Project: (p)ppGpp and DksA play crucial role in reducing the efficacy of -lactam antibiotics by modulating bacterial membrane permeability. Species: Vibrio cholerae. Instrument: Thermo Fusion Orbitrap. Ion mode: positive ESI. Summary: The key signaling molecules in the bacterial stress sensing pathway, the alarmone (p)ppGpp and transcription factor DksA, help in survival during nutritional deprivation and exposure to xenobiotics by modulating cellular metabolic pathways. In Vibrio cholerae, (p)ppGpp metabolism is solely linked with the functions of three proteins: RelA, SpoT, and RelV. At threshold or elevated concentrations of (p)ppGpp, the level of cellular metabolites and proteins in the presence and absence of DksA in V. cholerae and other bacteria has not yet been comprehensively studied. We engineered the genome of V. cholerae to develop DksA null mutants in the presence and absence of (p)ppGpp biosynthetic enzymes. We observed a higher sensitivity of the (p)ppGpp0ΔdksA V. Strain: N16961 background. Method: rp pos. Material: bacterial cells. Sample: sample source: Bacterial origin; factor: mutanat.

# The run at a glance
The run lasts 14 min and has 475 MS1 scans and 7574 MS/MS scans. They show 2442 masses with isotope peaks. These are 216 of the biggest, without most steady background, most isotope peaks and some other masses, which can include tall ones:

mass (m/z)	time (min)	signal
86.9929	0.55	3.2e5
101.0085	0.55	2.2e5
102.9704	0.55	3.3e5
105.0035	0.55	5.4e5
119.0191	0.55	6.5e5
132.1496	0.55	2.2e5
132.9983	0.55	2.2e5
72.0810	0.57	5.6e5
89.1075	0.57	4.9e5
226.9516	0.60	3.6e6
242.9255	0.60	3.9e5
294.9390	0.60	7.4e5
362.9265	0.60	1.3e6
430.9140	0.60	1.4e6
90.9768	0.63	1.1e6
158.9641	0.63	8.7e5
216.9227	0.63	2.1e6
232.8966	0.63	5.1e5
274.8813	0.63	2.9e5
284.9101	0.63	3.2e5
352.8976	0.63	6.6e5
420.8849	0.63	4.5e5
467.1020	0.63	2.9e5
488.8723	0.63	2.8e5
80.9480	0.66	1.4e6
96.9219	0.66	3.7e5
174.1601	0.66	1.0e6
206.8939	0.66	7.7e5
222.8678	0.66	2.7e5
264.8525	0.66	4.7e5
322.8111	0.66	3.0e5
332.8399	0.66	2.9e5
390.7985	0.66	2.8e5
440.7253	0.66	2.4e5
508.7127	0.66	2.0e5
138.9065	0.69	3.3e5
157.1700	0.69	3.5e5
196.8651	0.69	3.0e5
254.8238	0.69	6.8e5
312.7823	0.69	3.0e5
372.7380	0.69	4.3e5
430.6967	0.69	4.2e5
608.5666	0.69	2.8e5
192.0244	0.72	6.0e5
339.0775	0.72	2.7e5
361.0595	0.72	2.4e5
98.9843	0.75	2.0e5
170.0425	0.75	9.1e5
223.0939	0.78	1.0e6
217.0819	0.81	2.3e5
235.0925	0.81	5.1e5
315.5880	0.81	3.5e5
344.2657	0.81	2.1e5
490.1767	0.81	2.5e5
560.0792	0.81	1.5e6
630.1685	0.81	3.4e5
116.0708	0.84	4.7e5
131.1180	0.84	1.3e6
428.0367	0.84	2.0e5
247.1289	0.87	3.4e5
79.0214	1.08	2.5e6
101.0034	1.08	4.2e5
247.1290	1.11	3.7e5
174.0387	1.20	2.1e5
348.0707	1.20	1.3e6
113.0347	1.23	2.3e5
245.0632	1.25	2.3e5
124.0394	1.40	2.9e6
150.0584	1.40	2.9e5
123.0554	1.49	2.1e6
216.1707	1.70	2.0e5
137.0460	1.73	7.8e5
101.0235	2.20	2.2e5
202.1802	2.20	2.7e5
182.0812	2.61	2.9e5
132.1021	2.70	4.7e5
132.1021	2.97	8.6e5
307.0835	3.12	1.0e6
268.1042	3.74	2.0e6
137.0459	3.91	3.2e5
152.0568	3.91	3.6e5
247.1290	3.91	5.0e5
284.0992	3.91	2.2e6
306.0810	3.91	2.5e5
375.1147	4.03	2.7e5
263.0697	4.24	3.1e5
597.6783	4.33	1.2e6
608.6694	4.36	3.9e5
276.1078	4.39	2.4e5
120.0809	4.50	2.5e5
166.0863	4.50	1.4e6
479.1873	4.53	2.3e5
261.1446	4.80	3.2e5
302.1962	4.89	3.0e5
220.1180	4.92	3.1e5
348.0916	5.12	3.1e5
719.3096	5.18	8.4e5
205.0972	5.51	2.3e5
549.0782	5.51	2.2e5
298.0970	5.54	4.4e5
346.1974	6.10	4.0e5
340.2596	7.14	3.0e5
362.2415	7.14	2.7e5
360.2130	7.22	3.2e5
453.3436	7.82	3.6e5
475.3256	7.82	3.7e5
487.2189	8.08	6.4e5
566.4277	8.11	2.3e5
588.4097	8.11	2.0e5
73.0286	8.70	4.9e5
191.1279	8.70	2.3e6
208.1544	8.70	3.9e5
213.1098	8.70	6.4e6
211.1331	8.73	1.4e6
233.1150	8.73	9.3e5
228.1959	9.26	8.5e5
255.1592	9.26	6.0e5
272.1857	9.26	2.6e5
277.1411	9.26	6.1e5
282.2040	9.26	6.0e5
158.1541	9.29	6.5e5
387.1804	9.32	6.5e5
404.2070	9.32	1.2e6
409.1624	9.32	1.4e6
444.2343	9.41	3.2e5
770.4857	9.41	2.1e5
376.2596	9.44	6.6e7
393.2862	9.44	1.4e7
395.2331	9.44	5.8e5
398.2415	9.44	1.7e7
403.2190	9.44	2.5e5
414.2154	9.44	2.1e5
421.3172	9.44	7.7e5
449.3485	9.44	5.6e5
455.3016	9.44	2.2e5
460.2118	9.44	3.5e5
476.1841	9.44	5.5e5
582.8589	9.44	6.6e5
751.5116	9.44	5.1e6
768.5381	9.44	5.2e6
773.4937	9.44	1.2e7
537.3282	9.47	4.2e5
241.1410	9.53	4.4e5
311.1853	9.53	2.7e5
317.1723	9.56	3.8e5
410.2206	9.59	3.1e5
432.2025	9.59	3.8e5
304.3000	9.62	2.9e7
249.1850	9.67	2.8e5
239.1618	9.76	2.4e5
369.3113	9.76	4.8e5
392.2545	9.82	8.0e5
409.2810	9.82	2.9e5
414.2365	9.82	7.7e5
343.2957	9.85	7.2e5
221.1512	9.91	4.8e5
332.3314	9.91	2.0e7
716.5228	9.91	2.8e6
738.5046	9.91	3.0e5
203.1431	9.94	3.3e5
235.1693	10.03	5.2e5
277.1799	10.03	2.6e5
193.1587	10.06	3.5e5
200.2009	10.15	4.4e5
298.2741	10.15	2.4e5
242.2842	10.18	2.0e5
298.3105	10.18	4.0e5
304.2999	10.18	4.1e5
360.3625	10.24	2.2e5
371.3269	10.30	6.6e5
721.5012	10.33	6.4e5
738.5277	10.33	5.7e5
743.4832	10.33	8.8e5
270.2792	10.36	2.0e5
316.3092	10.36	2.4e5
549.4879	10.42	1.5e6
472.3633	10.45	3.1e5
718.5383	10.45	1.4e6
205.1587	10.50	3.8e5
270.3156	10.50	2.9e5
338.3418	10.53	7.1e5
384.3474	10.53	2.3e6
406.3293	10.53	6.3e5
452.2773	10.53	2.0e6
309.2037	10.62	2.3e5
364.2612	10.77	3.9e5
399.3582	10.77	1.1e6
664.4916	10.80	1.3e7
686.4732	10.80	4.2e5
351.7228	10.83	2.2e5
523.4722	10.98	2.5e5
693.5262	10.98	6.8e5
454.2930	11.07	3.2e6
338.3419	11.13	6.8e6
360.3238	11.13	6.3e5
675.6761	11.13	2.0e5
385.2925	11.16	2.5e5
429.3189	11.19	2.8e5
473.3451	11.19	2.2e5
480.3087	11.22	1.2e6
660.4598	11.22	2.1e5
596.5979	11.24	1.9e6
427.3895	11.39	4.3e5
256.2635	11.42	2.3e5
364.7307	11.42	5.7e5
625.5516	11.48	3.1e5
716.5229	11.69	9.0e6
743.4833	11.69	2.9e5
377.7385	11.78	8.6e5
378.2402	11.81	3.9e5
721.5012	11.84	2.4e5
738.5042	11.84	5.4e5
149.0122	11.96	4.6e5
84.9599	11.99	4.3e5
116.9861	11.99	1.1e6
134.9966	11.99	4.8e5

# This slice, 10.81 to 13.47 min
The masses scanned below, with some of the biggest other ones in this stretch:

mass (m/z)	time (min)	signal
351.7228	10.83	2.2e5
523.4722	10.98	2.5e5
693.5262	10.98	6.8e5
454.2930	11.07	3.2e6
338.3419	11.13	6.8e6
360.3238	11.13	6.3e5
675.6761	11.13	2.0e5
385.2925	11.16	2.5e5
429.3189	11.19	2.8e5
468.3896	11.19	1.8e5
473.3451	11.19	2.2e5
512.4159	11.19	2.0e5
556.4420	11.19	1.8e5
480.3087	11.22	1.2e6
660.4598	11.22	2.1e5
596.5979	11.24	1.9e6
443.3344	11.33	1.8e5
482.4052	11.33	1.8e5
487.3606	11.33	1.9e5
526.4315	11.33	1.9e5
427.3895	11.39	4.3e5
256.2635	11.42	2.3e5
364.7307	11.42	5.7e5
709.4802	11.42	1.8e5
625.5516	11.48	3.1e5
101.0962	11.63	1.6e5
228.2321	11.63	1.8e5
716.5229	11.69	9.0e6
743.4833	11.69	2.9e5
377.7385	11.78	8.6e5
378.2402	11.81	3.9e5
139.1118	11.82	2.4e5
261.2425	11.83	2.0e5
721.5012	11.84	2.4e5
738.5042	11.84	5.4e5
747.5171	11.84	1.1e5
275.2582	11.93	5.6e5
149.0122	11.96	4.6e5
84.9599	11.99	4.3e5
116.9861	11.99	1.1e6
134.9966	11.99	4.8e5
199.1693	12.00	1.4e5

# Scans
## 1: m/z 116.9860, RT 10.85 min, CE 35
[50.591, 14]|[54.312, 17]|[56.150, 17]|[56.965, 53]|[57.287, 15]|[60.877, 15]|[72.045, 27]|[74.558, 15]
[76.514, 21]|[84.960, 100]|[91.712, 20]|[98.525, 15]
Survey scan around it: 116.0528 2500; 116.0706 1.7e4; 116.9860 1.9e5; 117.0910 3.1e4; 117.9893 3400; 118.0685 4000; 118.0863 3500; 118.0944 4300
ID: Likely inorganic or metal-containing ion. This scan alone may not settle the call. Confidence 0.78.

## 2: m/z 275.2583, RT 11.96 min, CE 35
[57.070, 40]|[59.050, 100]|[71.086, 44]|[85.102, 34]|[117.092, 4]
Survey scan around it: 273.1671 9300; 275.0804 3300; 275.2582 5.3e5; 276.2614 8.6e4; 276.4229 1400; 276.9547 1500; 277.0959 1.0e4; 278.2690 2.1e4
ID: Ion C16H35O3+, likely [M+H]+ of C16H34O3; structure open. Confidence 0.99.
Ranked candidates for C16H34O3 [M+H]+: 1-(1-decoxypropan-2-yloxy)propan-2-ol, CCCCCCCCCCOCC(C)OCC(C)O (0.11); CC(C)CCCC(C)CCOCC(C)OCC(C)O (in silico) (0.08); not listed (0.81)
Peak formulas, by exact mass: 117.092 = C6H13O2+ loss of C10H22O; 85.102 = C6H13+ loss of C10H22O3; 71.086 = C5H11+; 59.050 = C3H7O+; 57.070 = C4H9+

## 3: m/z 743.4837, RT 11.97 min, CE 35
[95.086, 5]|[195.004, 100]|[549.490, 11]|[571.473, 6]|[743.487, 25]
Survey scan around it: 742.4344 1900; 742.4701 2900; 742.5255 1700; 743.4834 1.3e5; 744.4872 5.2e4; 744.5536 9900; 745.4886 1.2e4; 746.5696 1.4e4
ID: Ion C38H73NaO10P+, likely [M+Na]+ of C38H73O10P; structure open. Confidence 0.99.
Peak formulas, by exact mass: 743.487 = C38H73NaO10P+ precursor; 549.490 = C35H65O4+ loss of C3H8NaO6P; 195.004 = C3H9NaO6P+; 95.086 = C7H11+

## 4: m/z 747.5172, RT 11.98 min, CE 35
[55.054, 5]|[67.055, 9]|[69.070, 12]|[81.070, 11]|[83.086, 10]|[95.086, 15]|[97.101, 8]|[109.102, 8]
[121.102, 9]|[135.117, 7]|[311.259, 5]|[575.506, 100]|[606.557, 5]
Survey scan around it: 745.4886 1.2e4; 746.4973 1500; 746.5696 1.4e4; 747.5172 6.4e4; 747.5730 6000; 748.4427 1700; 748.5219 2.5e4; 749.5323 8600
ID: Tentative composition C40H76O10P+.
Peak formulas, by exact mass: 575.506 = C37H67O4+ loss of C3H9O6P; 311.259 = C19H35O3+; 135.117 = C10H15+; 121.102 = C9H13+; 109.102 = C8H13+; 97.101 = C7H13+; 95.086 = C7H11+; 83.086 = C6H11+; 81.070 = C6H9+; 69.070 = C5H9+; 67.055 = C5H7+; 55.054 = C4H7+

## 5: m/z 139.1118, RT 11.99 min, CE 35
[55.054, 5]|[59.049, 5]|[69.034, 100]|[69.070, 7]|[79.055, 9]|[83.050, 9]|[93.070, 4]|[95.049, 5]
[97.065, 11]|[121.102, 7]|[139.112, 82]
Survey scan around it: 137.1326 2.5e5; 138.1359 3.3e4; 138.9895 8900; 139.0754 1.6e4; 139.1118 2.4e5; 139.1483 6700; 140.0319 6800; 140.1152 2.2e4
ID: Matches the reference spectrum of Isophorone. Formula C9H14O, ion [M+H]+, structure CC1=CC(=O)CC(C)(C)C1.
Peak formulas, by exact mass: 139.112 = C9H15O+ precursor; 121.102 = C9H13+ loss of H2O; 97.065 = C6H9O+ loss of C3H6; 93.070 = C7H9+ loss of C2H6O; 83.050 = C5H7O+ loss of C4H8; 79.055 = C6H7+ loss of C3H8O; 69.034 = C4H5O+ loss of C5H10; 55.054 = C4H7+ loss of C5H8O

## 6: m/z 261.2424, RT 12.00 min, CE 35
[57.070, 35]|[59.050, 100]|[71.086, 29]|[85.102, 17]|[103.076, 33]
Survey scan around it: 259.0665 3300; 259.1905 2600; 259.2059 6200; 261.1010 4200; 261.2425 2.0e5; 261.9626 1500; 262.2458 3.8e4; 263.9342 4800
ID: Ion C15H33O3+, likely [M+H]+ of C15H32O3; structure open. Confidence 0.97.
Ranked candidates for C15H32O3 [M+H]+: 1-[2-(2-methoxyethoxy)ethoxy]decane, CCCCCCCCCCOCCOCCOC (0.45); not listed (0.55)
Peak formulas, by exact mass: 103.076 = C5H11O2+ loss of C10H22O; 85.102 = C6H13+ loss of C9H20O3; 71.086 = C5H11+ loss of C10H22O3; 59.050 = C3H7O+; 57.070 = C4H9+

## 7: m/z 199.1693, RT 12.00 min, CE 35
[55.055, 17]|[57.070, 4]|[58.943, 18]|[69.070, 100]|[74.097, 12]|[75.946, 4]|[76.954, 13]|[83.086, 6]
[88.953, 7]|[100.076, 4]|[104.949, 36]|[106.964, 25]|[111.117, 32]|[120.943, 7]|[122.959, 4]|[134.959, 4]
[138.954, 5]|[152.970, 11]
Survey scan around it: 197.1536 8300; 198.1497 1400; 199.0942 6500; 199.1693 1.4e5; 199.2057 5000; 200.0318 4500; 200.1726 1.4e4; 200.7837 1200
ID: The ion is C12H23O2+. Confidence 1.00.
Peak formulas, by exact mass: 111.117 = C8H15+ loss of C4H8O2; 83.086 = C6H11+ loss of C6H12O2; 69.070 = C5H9+ loss of C7H14O2; 57.070 = C4H9+ loss of C8H14O2; 55.055 = C4H7+ loss of C8H16O2

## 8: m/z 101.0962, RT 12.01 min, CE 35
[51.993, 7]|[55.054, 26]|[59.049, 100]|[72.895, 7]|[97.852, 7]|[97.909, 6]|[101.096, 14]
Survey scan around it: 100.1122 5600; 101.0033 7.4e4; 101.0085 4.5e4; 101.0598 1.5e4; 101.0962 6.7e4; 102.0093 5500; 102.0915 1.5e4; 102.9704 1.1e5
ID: Ion C6H13O+, likely [M+H]+ of C6H12O; structure open. Confidence 0.95.
Ranked candidates for C6H12O [M+H]+: Methyl isobutyl ketone, CC(=O)CC(C)C (0.46); 1-methoxy-1,2-dimethylcyclopropane, COC1(C)CC1C (0.13); 2-methylpent-2-en-3-ol, CCC(O)=C(C)C (0.07); not listed (0.34)
Peak formulas, by exact mass: 101.096 = C6H13O+ precursor; 59.049 = C3H7O+ loss of C3H6; 55.054 = C4H7+ loss of C2H6O

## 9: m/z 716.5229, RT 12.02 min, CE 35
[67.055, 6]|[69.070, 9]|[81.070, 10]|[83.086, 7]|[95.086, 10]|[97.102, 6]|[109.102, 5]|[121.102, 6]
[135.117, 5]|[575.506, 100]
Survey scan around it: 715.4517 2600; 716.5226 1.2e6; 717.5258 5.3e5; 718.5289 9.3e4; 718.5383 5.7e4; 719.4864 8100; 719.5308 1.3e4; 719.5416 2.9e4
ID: Level 3: PE 34:2 | C39H74NO8P | [M+H]+.
Peak formulas, by exact mass: 575.506 = C37H67O4+ loss of C2H8NO4P; 135.117 = C10H15+; 121.102 = C9H13+; 109.102 = C8H13+; 97.102 = C7H13+; 95.086 = C7H11+; 83.086 = C6H11+; 81.070 = C6H9+; 69.070 = C5H9+; 67.055 = C5H7+

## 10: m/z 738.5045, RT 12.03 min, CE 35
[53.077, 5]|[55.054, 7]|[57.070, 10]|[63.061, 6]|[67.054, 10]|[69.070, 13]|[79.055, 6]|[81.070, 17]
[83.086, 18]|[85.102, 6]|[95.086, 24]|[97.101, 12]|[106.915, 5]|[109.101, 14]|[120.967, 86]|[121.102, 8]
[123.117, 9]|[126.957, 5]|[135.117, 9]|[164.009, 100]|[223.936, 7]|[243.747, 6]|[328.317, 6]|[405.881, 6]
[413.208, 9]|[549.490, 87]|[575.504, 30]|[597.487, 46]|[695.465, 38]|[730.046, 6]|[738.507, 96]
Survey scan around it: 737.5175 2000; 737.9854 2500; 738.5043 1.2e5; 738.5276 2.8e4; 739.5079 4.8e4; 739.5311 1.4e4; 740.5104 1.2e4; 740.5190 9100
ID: Ion C39H74NNaO8P+, likely [M+Na]+ of C39H74NO8P; structure open. Confidence 0.92.
Peak formulas, by exact mass: 738.507 = C39H74NNaO8P+ precursor; 695.465 = C37H69NaO8P+ loss of C2H5N; 597.487 = C37H66NaO4+ loss of C2H8NO4P; 413.208 = C19H35NaO6P+; 164.009 = C2H8NNaO4P+; 135.117 = C10H15+; 126.957 = C2HNaO3P+; 123.117 = C9H15+; 121.102 = C9H13+; 109.101 = C8H13+; 97.101 = C7H13+; 95.086 = C7H11+; 85.102 = C6H13+; 83.086 = C6H11+; 81.070 = C6H9+; 79.055 = C6H7+; 69.070 = C5H9+; 67.054 = C5H7+; 57.070 = C4H9+; 55.054 = C4H7+

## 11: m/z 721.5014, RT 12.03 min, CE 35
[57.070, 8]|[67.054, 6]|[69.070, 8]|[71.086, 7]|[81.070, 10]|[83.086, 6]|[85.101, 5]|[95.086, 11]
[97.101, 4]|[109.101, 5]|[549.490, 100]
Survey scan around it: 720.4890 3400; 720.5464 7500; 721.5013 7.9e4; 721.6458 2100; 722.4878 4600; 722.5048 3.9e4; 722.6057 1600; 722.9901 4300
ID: Ion C38H74O10P+, likely [M+H]+ of C38H73O10P; structure open. Confidence 0.97. Likely class: Glycerophospholipids.
Peak formulas, by exact mass: 549.490 = C35H65O4+ loss of C3H9O6P; 109.101 = C8H13+; 97.101 = C7H13+; 95.086 = C7H11+; 85.101 = C6H13+; 83.086 = C6H11+; 81.070 = C6H9+; 71.086 = C5H11+; 69.070 = C5H9+; 67.054 = C5H7+; 57.070 = C4H9+

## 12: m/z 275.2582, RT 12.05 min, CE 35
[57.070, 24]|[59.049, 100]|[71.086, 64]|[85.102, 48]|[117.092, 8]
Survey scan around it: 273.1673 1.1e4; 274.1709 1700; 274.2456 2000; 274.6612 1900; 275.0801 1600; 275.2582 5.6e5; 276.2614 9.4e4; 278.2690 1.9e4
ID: Ion C16H35O3+, likely [M+H]+ of C16H34O3; structure open. Confidence 0.99.
Ranked candidates for C16H34O3 [M+H]+: 1-(1-decoxypropan-2-yloxy)propan-2-ol, CCCCCCCCCCOCC(C)OCC(C)O (0.11); CC(C)CCCC(C)CCOCC(C)OCC(C)O (in silico) (0.08); not listed (0.81)
Peak formulas, by exact mass: 117.092 = C6H13O2+ loss of C10H22O; 85.102 = C6H13+ loss of C10H22O3; 71.086 = C5H11+; 59.049 = C3H7O+; 57.070 = C4H9+

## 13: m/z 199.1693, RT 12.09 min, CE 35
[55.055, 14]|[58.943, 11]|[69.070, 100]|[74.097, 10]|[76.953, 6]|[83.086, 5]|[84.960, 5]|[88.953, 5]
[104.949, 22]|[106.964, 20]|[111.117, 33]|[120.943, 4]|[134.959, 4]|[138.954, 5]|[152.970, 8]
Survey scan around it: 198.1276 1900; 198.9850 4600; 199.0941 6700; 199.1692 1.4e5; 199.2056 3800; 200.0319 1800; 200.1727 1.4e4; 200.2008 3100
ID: The ion is C12H23O2+. Confidence 1.00.
Peak formulas, by exact mass: 111.117 = C8H15+ loss of C4H8O2; 83.086 = C6H11+ loss of C6H12O2; 69.070 = C5H9+ loss of C7H14O2; 55.055 = C4H7+ loss of C8H16O2

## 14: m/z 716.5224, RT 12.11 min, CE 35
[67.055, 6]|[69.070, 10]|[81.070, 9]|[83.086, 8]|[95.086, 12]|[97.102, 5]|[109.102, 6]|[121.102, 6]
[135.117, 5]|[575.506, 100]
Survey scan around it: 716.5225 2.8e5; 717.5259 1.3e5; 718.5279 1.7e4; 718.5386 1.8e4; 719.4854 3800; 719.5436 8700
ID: [M+H]+ of PE 34:2, C39H74NO8P (rule-based lipid annotation).
Peak formulas, by exact mass: 575.506 = C37H67O4+ loss of C2H8NO4P; 135.117 = C10H15+; 121.102 = C9H13+; 109.102 = C8H13+; 97.102 = C7H13+; 95.086 = C7H11+; 83.086 = C6H11+; 81.070 = C6H9+; 69.070 = C5H9+; 67.055 = C5H7+

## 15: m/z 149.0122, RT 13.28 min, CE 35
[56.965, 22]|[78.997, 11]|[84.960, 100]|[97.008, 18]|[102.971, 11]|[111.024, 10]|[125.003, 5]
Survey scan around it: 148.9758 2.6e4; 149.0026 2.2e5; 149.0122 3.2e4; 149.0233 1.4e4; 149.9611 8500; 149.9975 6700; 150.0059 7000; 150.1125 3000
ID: Reads as calcium adduct ion (CaC3H9O4+). Confidence 0.54. The spectrum may be mixed.

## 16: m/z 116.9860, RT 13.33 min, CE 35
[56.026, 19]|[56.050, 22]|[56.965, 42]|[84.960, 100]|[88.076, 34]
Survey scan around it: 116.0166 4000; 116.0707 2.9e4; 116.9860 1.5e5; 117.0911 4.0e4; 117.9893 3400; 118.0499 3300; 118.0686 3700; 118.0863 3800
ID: Likely inorganic or metal-containing ion. Confidence 0.80.

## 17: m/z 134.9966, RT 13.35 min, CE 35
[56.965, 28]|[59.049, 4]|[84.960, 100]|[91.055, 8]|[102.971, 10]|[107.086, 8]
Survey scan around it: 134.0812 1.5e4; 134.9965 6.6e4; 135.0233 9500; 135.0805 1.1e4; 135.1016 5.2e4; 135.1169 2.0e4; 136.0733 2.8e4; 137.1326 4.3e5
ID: Likely inorganic or metal-containing ion. Confidence 0.80. The spectrum may be mixed.

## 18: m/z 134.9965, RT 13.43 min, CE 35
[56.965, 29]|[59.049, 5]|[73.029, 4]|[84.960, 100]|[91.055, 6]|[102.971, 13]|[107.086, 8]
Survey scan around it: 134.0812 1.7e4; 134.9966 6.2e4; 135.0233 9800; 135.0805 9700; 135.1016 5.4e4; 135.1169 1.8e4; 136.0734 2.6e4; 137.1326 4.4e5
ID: Likely inorganic or metal-containing ion. Confidence 0.80. The spectrum may be mixed.

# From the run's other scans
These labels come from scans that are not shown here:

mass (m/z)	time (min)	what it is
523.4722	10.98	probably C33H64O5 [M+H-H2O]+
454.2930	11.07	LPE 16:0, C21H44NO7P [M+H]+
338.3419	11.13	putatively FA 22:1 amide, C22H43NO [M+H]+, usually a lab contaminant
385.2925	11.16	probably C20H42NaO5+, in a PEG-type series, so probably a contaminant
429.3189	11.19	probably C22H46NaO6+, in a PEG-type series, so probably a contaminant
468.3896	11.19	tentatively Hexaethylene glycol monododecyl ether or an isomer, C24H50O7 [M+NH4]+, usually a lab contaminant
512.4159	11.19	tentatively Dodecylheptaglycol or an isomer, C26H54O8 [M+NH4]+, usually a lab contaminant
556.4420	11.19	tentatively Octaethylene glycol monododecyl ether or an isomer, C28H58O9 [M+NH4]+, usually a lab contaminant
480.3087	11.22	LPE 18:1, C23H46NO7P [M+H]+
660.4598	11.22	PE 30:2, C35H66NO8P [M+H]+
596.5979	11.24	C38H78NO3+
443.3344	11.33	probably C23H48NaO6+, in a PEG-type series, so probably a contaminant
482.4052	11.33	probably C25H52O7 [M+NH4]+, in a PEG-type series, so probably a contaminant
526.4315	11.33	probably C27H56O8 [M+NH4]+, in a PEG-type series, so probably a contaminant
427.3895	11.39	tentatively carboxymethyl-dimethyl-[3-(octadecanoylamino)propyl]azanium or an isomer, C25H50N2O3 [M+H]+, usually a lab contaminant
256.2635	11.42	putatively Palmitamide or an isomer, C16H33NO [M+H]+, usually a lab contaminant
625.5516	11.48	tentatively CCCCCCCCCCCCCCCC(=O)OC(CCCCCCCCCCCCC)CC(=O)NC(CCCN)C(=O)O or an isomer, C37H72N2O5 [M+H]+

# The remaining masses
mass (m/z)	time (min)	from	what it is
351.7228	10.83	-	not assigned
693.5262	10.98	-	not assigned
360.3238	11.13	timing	probably [M+Na]+ of the molecule that gives 338.3419 (putatively FA 22:1 amide), usually a lab contaminant
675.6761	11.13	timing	probably [2M+H]+ of the molecule that gives 338.3419 (putatively FA 22:1 amide), usually a lab contaminant
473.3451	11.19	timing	probably [M+Na]+ of the molecule that gives 468.3896 (tentatively Hexaethylene glycol monododecyl ether or an isomer), usually a lab contaminant
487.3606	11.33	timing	probably [M+Na]+ of the molecule that gives 482.4052 (C25H52O7), in a PEG-type series, so probably a contaminant
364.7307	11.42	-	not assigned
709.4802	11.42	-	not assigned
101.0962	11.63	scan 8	probably C6H12O [M+H]+
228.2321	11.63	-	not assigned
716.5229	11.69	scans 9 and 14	PE 34:2, C39H74NO8P [M+H]+
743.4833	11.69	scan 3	probably C38H73O10P [M+Na]+
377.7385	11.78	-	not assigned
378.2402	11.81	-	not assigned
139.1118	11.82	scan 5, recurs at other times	putatively Isophorone, C9H14O [M+H]+ (perhaps background, or a peak's tail)
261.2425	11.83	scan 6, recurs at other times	probably C15H32O3 [M+H]+ (perhaps background, or a peak's tail)
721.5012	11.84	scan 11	probably C38H73O10P [M+H]+
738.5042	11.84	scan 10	probably C39H74NO8P [M+Na]+
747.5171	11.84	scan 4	tentatively C40H76O10P+
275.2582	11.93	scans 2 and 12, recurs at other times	probably C16H34O3 [M+H]+ (perhaps background, or a peak's tail)
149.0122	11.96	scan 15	probably a calcium adduct ion
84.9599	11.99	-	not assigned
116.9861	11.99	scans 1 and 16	probably an inorganic or metal-containing ion
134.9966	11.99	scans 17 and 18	probably an inorganic or metal-containing ion
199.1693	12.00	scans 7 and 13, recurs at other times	C12H23O2+ (perhaps background, or a peak's tail)

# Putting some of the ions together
- At 11.13 min, 3 masses probably come from one molecule, putatively FA 22:1 amide (C22H43NO), usually a lab contaminant: 338.3419 [M+H]+, 360.3238 [M+Na]+ and 675.6761 [2M+H]+.
- At 11.19 min, 2 masses probably come from one molecule, tentatively Hexaethylene glycol monododecyl ether or an isomer (C24H50O7), usually a lab contaminant: 468.3896 [M+NH4]+ and 473.3451 [M+Na]+.
- At 11.33 min, 2 masses probably come from one molecule, C25H52O7, in a PEG-type series, so probably a contaminant: 482.4052 [M+NH4]+ and 487.3606 [M+Na]+.